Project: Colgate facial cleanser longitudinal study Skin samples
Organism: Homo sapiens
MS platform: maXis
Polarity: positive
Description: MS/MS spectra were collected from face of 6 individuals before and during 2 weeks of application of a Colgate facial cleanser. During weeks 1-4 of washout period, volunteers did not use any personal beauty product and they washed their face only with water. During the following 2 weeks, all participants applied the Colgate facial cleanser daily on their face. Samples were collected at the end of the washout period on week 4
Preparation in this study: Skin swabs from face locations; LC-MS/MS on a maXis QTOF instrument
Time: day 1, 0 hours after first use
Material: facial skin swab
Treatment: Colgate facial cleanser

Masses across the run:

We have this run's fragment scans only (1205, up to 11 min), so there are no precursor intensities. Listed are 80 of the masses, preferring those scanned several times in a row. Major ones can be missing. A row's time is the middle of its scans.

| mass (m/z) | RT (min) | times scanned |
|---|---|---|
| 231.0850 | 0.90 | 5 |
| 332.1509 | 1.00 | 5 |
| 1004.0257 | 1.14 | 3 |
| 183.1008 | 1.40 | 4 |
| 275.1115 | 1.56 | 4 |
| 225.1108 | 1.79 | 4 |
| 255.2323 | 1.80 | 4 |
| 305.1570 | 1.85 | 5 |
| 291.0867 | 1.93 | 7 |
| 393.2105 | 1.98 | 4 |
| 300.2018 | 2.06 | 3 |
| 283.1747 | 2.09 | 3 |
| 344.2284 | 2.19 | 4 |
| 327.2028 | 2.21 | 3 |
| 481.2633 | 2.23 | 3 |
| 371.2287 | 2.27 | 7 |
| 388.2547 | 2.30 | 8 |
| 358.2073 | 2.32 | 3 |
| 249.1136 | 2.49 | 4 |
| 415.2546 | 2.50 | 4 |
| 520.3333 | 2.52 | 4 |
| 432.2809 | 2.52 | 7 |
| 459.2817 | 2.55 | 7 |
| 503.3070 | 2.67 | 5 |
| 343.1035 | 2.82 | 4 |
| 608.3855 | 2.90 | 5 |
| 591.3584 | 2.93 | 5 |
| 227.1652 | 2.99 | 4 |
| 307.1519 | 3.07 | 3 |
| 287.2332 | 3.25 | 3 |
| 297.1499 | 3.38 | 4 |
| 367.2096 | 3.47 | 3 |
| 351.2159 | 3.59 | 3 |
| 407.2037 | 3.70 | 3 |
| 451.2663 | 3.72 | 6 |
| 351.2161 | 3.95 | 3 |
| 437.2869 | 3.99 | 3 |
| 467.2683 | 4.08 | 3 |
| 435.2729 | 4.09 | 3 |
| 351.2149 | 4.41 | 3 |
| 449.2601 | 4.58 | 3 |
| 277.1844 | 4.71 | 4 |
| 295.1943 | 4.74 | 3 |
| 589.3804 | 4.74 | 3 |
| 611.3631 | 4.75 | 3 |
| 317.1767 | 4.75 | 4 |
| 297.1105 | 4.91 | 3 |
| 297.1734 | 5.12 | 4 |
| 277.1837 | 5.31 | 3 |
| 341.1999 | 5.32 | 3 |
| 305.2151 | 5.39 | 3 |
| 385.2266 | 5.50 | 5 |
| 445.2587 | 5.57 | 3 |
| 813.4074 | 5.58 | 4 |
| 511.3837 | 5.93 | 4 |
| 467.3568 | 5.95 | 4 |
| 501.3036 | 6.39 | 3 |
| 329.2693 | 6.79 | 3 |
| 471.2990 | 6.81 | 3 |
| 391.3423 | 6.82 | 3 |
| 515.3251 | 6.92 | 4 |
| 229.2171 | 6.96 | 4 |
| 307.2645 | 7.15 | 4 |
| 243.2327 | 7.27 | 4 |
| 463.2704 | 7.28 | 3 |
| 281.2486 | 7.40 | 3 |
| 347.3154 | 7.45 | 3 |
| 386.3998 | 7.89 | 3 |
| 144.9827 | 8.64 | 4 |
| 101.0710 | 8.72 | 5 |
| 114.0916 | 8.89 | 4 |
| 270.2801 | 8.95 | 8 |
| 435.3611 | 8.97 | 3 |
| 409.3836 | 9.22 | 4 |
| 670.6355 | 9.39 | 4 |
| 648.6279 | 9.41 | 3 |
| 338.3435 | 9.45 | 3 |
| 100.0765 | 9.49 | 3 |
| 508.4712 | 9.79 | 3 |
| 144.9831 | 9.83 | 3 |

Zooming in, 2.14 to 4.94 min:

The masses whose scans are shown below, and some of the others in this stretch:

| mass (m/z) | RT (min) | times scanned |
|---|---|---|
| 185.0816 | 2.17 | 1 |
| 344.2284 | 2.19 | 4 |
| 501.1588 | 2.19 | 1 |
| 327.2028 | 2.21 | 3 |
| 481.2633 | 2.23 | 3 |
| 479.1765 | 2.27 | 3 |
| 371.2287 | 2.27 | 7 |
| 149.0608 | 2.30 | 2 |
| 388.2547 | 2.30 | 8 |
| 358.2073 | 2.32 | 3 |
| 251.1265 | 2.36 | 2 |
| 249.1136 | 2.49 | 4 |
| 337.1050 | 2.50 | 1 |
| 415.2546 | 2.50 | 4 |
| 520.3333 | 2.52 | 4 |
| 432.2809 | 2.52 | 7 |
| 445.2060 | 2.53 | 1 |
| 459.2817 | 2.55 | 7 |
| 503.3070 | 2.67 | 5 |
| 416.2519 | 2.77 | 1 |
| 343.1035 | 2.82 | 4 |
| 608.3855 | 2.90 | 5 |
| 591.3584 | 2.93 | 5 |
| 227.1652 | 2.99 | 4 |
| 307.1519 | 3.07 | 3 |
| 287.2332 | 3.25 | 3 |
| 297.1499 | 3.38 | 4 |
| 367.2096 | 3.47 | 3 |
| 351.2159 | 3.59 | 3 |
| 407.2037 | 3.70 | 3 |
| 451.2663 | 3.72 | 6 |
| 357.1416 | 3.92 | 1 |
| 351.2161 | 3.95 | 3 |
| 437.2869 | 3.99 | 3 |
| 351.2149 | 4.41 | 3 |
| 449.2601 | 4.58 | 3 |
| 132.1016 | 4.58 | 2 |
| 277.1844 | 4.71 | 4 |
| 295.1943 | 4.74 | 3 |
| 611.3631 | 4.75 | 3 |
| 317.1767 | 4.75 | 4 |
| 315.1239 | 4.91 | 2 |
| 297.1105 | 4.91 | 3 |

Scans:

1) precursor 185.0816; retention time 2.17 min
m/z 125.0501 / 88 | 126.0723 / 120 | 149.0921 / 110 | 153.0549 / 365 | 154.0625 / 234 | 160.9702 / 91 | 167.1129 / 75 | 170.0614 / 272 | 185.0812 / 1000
Composition C9H13O4+; not identified further. A better scan would help confirm this.

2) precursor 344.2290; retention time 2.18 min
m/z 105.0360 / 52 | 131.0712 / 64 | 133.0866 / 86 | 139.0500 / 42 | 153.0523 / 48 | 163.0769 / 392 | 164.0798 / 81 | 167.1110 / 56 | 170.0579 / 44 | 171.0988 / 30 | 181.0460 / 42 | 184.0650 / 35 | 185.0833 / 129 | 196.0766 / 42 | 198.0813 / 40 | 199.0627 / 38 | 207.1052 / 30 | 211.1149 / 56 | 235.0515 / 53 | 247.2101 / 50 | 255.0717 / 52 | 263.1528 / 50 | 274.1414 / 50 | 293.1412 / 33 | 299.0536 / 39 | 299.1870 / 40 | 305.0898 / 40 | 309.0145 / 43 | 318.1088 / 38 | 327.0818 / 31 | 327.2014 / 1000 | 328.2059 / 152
[M+NH4]+ of C14H30O8; best candidate, uncertain: heptaethylene glycol, OCCOCCOCCOCCOCCOCCOCCO. A better scan would help confirm this. (p = 0.56).
Peak assignments: 131.0712: C6H11O3+; 133.0866: C6H13O3+; 327.2014: C14H31O8+
Structure candidates for C14H30O8 [M+NH4]+, most likely first: 0.56 heptaethylene glycol, OCCOCCOCCOCCOCCOCCOCCO; 0.44 other

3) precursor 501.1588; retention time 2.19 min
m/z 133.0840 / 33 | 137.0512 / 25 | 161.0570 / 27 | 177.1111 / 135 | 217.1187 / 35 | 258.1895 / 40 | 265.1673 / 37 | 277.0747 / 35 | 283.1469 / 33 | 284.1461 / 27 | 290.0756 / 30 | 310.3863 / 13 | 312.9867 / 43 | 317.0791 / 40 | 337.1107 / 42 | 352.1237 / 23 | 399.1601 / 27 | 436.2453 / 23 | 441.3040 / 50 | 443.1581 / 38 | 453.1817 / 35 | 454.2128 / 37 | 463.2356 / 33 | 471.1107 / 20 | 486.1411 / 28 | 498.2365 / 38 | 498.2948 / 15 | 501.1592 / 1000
Ion formula probably C20H30NaO13+. A better scan would help confirm this.

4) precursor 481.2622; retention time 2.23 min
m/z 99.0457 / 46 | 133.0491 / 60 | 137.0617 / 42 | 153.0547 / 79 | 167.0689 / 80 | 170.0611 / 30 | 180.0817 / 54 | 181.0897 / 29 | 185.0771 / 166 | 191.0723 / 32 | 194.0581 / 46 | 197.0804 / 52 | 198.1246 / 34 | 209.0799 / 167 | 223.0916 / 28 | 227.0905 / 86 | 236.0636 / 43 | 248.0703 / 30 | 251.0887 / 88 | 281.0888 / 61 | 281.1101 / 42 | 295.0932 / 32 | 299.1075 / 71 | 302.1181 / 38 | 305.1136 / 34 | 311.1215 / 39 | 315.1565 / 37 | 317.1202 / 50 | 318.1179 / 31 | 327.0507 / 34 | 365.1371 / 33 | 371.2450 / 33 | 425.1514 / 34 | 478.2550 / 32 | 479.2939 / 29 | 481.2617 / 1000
Ion formula probably C20H42NaO11+. This ion alone may not settle the call.

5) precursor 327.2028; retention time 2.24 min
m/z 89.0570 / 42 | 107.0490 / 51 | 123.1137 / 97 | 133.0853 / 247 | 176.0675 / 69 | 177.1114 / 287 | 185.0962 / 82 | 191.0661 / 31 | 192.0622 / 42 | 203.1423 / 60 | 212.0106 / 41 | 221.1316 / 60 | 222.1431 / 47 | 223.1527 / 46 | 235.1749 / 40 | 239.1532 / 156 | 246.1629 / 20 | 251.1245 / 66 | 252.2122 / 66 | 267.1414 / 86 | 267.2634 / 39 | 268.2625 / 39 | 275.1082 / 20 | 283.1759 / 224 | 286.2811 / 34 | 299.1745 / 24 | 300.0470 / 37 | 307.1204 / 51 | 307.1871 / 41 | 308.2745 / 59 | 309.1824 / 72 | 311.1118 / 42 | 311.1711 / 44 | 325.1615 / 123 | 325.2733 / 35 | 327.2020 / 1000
Appears at about the same time as scan 2, and together they fit one molecule, C14H30O8, as [M+NH4]+ there and [M+H]+ here. That would make the ion C14H31O8+.

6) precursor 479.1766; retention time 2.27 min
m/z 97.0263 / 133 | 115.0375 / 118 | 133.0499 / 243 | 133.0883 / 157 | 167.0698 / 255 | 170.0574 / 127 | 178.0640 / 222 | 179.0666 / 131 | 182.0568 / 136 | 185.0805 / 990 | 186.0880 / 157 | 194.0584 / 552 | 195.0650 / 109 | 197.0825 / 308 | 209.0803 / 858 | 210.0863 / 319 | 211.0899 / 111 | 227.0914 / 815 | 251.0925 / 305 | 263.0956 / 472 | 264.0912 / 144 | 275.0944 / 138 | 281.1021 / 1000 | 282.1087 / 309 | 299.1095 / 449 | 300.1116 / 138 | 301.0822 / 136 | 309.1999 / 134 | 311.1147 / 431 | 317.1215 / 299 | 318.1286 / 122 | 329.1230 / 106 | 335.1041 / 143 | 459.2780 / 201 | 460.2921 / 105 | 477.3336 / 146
Likely Kelampayoside A, COc1cc(OC2OC(COC3OCC(O)(CO)C3O)C(O)C(O)C2O)cc(OC)c1OC or a close isomer (C20H30O13, [M+H]+). (p = 0.86). Likely class: Organooxygen compounds.
Peak assignments: 115.0375: C5H7O3+; 133.0499: C5H9O4+; 167.0698: C9H11O3+; 185.0805: C9H13O4+; 195.0650: C10H11O4+; 209.0803: C11H13O4+; 227.0914: C11H15O5+; 251.0925: C13H15O5+; 281.1021: C14H17O6+; 299.1095: C14H19O7+; 317.1215: C14H21O8+; 329.1230: C15H21O8+
Structure candidates for C20H30O13 [M+H]+, most likely first: 0.23 Kelampayoside A, COc1cc(OC2OC(COC3OCC(O)(CO)C3O)C(O)C(O)C2O)cc(OC)c1OC; 0.03 COc1cc(OC2OC(COC3OCC(O)C(O)C3O)C(O)C(O)C2O)cc(OC)c1OC; 0.74 other

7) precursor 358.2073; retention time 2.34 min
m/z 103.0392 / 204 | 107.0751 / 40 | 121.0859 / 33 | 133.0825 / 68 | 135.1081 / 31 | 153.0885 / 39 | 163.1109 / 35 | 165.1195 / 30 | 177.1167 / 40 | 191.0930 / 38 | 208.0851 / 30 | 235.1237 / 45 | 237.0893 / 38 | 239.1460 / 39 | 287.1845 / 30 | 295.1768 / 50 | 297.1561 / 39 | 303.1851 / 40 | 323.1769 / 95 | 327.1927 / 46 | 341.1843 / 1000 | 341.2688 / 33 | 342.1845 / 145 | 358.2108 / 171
Likely formula C15H27N5O5 ([M+H]+, ion C15H28N5O5+).

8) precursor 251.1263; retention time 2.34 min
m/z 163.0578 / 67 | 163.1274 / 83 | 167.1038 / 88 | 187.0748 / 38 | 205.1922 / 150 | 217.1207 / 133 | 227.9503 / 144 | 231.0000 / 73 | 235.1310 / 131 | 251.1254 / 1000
Ion formula probably C12H20NaO4+. A better scan would help confirm this.

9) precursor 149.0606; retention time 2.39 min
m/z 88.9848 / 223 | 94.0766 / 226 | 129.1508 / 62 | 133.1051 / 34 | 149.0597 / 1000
Ion formula probably C9H9O2+. A better scan would help confirm this.

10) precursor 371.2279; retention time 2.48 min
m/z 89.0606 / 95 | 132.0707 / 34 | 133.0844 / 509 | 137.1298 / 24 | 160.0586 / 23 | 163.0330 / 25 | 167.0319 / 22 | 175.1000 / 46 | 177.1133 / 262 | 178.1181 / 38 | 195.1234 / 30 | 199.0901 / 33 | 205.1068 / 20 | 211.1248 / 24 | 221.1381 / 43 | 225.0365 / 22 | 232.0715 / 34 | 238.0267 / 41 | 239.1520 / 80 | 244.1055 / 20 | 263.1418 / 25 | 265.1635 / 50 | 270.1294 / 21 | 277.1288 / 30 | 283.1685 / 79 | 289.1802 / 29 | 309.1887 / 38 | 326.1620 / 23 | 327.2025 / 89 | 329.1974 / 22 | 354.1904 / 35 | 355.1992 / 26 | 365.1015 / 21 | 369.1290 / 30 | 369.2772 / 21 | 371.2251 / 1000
[M+H]+ of C16H34O9, probably Octaethylene glycol, OCCOCCOCCOCCOCCOCCOCCOCCO. (p = 0.81). Likely class: Organooxygen compounds.
Peak assignments: 89.0606: C4H9O2+ (piece *CCOCCO); 133.0844: C6H13O3+ (piece *CCOCCOCCO); 177.1133: C8H17O4+ (piece *CCOCCOCCOCCO); 195.1234: C8H19O5+ (piece *OCCOCCOCCOCCO); 221.1381: C10H21O5+ (piece *CCOCCOCCOCCOCCO); 265.1635: C12H25O6+ (piece *CCOCCOCCOCCOCCOCCO); 309.1887: C14H29O7+ (piece *CCOCCOCCOCCOCCOCCOCCO); 327.2025: C14H31O8+; 371.2251: precursor
Structure candidates for C16H34O9 [M+H]+, most likely first: 0.81 Octaethylene glycol, OCCOCCOCCOCCOCCOCCOCCOCCO; 0.19 other

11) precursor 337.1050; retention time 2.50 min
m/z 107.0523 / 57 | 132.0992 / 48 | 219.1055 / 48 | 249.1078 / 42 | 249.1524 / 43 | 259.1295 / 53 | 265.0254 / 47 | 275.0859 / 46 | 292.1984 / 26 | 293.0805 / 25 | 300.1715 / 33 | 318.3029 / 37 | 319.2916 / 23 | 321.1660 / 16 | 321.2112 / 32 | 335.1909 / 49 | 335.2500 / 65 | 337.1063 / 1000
Ion formula probably C15H22KO6+. This ion alone may not settle the call.

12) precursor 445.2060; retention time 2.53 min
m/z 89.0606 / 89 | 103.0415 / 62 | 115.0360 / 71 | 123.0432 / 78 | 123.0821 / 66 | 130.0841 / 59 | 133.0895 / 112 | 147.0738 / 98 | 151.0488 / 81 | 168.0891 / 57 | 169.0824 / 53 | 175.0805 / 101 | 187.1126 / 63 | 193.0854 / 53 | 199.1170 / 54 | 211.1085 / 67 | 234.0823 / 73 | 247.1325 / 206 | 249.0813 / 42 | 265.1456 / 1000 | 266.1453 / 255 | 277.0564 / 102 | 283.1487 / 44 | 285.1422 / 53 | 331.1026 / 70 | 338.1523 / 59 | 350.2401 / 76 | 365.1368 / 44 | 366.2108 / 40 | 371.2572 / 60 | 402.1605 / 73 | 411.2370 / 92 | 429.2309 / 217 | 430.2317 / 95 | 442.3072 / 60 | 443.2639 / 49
Composition C21H33O10+; not identified further.

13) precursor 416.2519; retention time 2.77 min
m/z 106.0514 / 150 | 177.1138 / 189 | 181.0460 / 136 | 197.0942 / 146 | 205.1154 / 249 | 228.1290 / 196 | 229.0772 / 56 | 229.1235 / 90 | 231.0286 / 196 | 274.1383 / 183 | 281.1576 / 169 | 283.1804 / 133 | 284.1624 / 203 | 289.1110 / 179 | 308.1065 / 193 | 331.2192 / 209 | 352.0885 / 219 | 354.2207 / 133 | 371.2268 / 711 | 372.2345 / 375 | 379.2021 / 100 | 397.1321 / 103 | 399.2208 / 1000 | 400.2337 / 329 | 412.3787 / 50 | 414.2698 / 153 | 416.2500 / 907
Ion formula probably C17H38NO10+. A better scan would help confirm this.

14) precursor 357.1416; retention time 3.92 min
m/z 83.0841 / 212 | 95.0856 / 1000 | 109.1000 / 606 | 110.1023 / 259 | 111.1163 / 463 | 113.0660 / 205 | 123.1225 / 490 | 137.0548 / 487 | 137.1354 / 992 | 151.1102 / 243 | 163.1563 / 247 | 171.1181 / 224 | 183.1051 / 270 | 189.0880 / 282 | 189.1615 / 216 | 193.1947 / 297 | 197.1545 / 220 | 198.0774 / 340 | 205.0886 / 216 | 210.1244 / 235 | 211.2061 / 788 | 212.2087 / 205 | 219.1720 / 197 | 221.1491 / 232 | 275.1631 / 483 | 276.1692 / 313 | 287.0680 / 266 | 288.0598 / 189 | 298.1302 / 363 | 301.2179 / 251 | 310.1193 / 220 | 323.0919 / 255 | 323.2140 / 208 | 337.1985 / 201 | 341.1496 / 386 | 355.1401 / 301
By mass alone: 163.1563 C6H19N4O+, 111.1163 C8H15+, 95.0856 C7H11+, 83.0841 C6H11+. No confident formula. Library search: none.

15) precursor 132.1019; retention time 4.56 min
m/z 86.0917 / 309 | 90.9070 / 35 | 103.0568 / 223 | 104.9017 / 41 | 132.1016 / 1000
Composition C6H14NO2+; not identified further.

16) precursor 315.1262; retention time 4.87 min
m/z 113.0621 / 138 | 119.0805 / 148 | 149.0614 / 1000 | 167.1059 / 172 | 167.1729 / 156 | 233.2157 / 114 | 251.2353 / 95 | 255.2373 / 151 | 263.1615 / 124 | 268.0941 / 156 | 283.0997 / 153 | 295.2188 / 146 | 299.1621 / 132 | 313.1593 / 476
Neutral losses: CH4O to 283.0997. By mass alone: 119.0805 C4H11N2O2+. No confident formula. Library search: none.

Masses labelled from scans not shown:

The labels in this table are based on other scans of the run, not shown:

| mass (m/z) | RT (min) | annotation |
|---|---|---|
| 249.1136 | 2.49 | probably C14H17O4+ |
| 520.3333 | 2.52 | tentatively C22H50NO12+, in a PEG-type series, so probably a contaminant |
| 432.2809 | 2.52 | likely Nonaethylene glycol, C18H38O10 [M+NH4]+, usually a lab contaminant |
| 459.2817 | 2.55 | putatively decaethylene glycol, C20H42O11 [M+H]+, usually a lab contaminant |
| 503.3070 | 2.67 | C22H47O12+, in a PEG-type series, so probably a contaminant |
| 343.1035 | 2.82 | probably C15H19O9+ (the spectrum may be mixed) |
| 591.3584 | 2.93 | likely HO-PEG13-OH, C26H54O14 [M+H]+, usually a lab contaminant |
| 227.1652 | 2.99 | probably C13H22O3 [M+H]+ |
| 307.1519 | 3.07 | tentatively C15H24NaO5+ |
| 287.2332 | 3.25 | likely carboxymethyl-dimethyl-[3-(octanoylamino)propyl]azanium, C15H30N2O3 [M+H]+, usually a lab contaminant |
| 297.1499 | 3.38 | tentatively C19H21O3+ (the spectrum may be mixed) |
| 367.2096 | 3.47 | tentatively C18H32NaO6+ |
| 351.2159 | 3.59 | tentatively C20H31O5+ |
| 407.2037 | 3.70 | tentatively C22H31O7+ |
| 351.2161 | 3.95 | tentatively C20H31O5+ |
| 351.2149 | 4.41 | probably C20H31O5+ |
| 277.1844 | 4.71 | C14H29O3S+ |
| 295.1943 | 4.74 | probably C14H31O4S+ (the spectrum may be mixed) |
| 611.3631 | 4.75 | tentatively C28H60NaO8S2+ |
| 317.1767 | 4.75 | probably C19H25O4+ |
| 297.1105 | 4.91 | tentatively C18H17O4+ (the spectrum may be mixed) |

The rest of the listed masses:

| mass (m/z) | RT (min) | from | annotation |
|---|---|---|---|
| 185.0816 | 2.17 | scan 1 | probably C9H13O4+ |
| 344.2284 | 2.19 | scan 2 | tentatively heptaethylene glycol, C14H30O8 [M+NH4]+, usually a lab contaminant |
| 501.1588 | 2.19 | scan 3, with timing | probably [M+Na]+ of the molecule that gives 479.1765 (likely Kelampayoside A or an isomer) |
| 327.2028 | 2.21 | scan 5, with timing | probably [M+H]+ of the molecule that gives 344.2284 (tentatively heptaethylene glycol), usually a lab contaminant |
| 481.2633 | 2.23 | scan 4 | tentatively C20H42NaO11+ |
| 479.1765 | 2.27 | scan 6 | likely Kelampayoside A or an isomer, C20H30O13 [M+H]+ |
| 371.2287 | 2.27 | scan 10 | likely Octaethylene glycol, C16H34O9 [M+H]+, usually a lab contaminant |
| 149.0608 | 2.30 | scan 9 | tentatively C9H9O2+ |
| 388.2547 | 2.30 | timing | probably [M+NH4]+ of the molecule that gives 371.2287 (likely Octaethylene glycol), usually a lab contaminant |
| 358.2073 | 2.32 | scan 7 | probably C15H27N5O5 [M+H]+ |
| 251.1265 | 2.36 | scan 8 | tentatively C12H20NaO4+ |
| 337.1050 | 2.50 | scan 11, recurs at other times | tentatively C15H22KO6+ (perhaps background, or a peak's tail) |
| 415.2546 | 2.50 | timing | probably [M+H]+ of the molecule that gives 432.2809 (likely Nonaethylene glycol), usually a lab contaminant |
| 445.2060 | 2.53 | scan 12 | probably C21H33O10+ |
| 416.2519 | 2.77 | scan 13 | tentatively C17H38NO10+ |
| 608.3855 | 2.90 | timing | probably [M+NH4]+ of the molecule that gives 591.3584 (likely HO-PEG13-OH), usually a lab contaminant |
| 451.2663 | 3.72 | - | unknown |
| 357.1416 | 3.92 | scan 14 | unknown |
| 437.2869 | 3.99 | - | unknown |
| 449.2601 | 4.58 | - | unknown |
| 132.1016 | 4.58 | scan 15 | probably C6H14NO2+ |
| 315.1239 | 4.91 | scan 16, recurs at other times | unknown (perhaps background, or a peak's tail) |

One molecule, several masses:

- At 2.19 min, 2 masses probably come from one molecule, tentatively heptaethylene glycol (C14H30O8), usually a lab contaminant: 344.2284 [M+NH4]+ and 327.2028 [M+H]+.
- At 2.27 min, 2 masses probably come from one molecule, likely Kelampayoside A or an isomer (C20H30O13): 479.1765 [M+H]+ and 501.1588 [M+Na]+.
- At 2.27 min, 2 masses probably come from one molecule, likely Octaethylene glycol (C16H34O9), usually a lab contaminant: 371.2287 [M+H]+ and 388.2547 [M+NH4]+.
- At 2.52 min, 2 masses probably come from one molecule, likely Nonaethylene glycol (C18H38O10), usually a lab contaminant: 432.2809 [M+NH4]+ and 415.2546 [M+H]+.
- At 2.93 min, 2 masses probably come from one molecule, likely HO-PEG13-OH (C26H54O14), usually a lab contaminant: 591.3584 [M+H]+ and 608.3855 [M+NH4]+.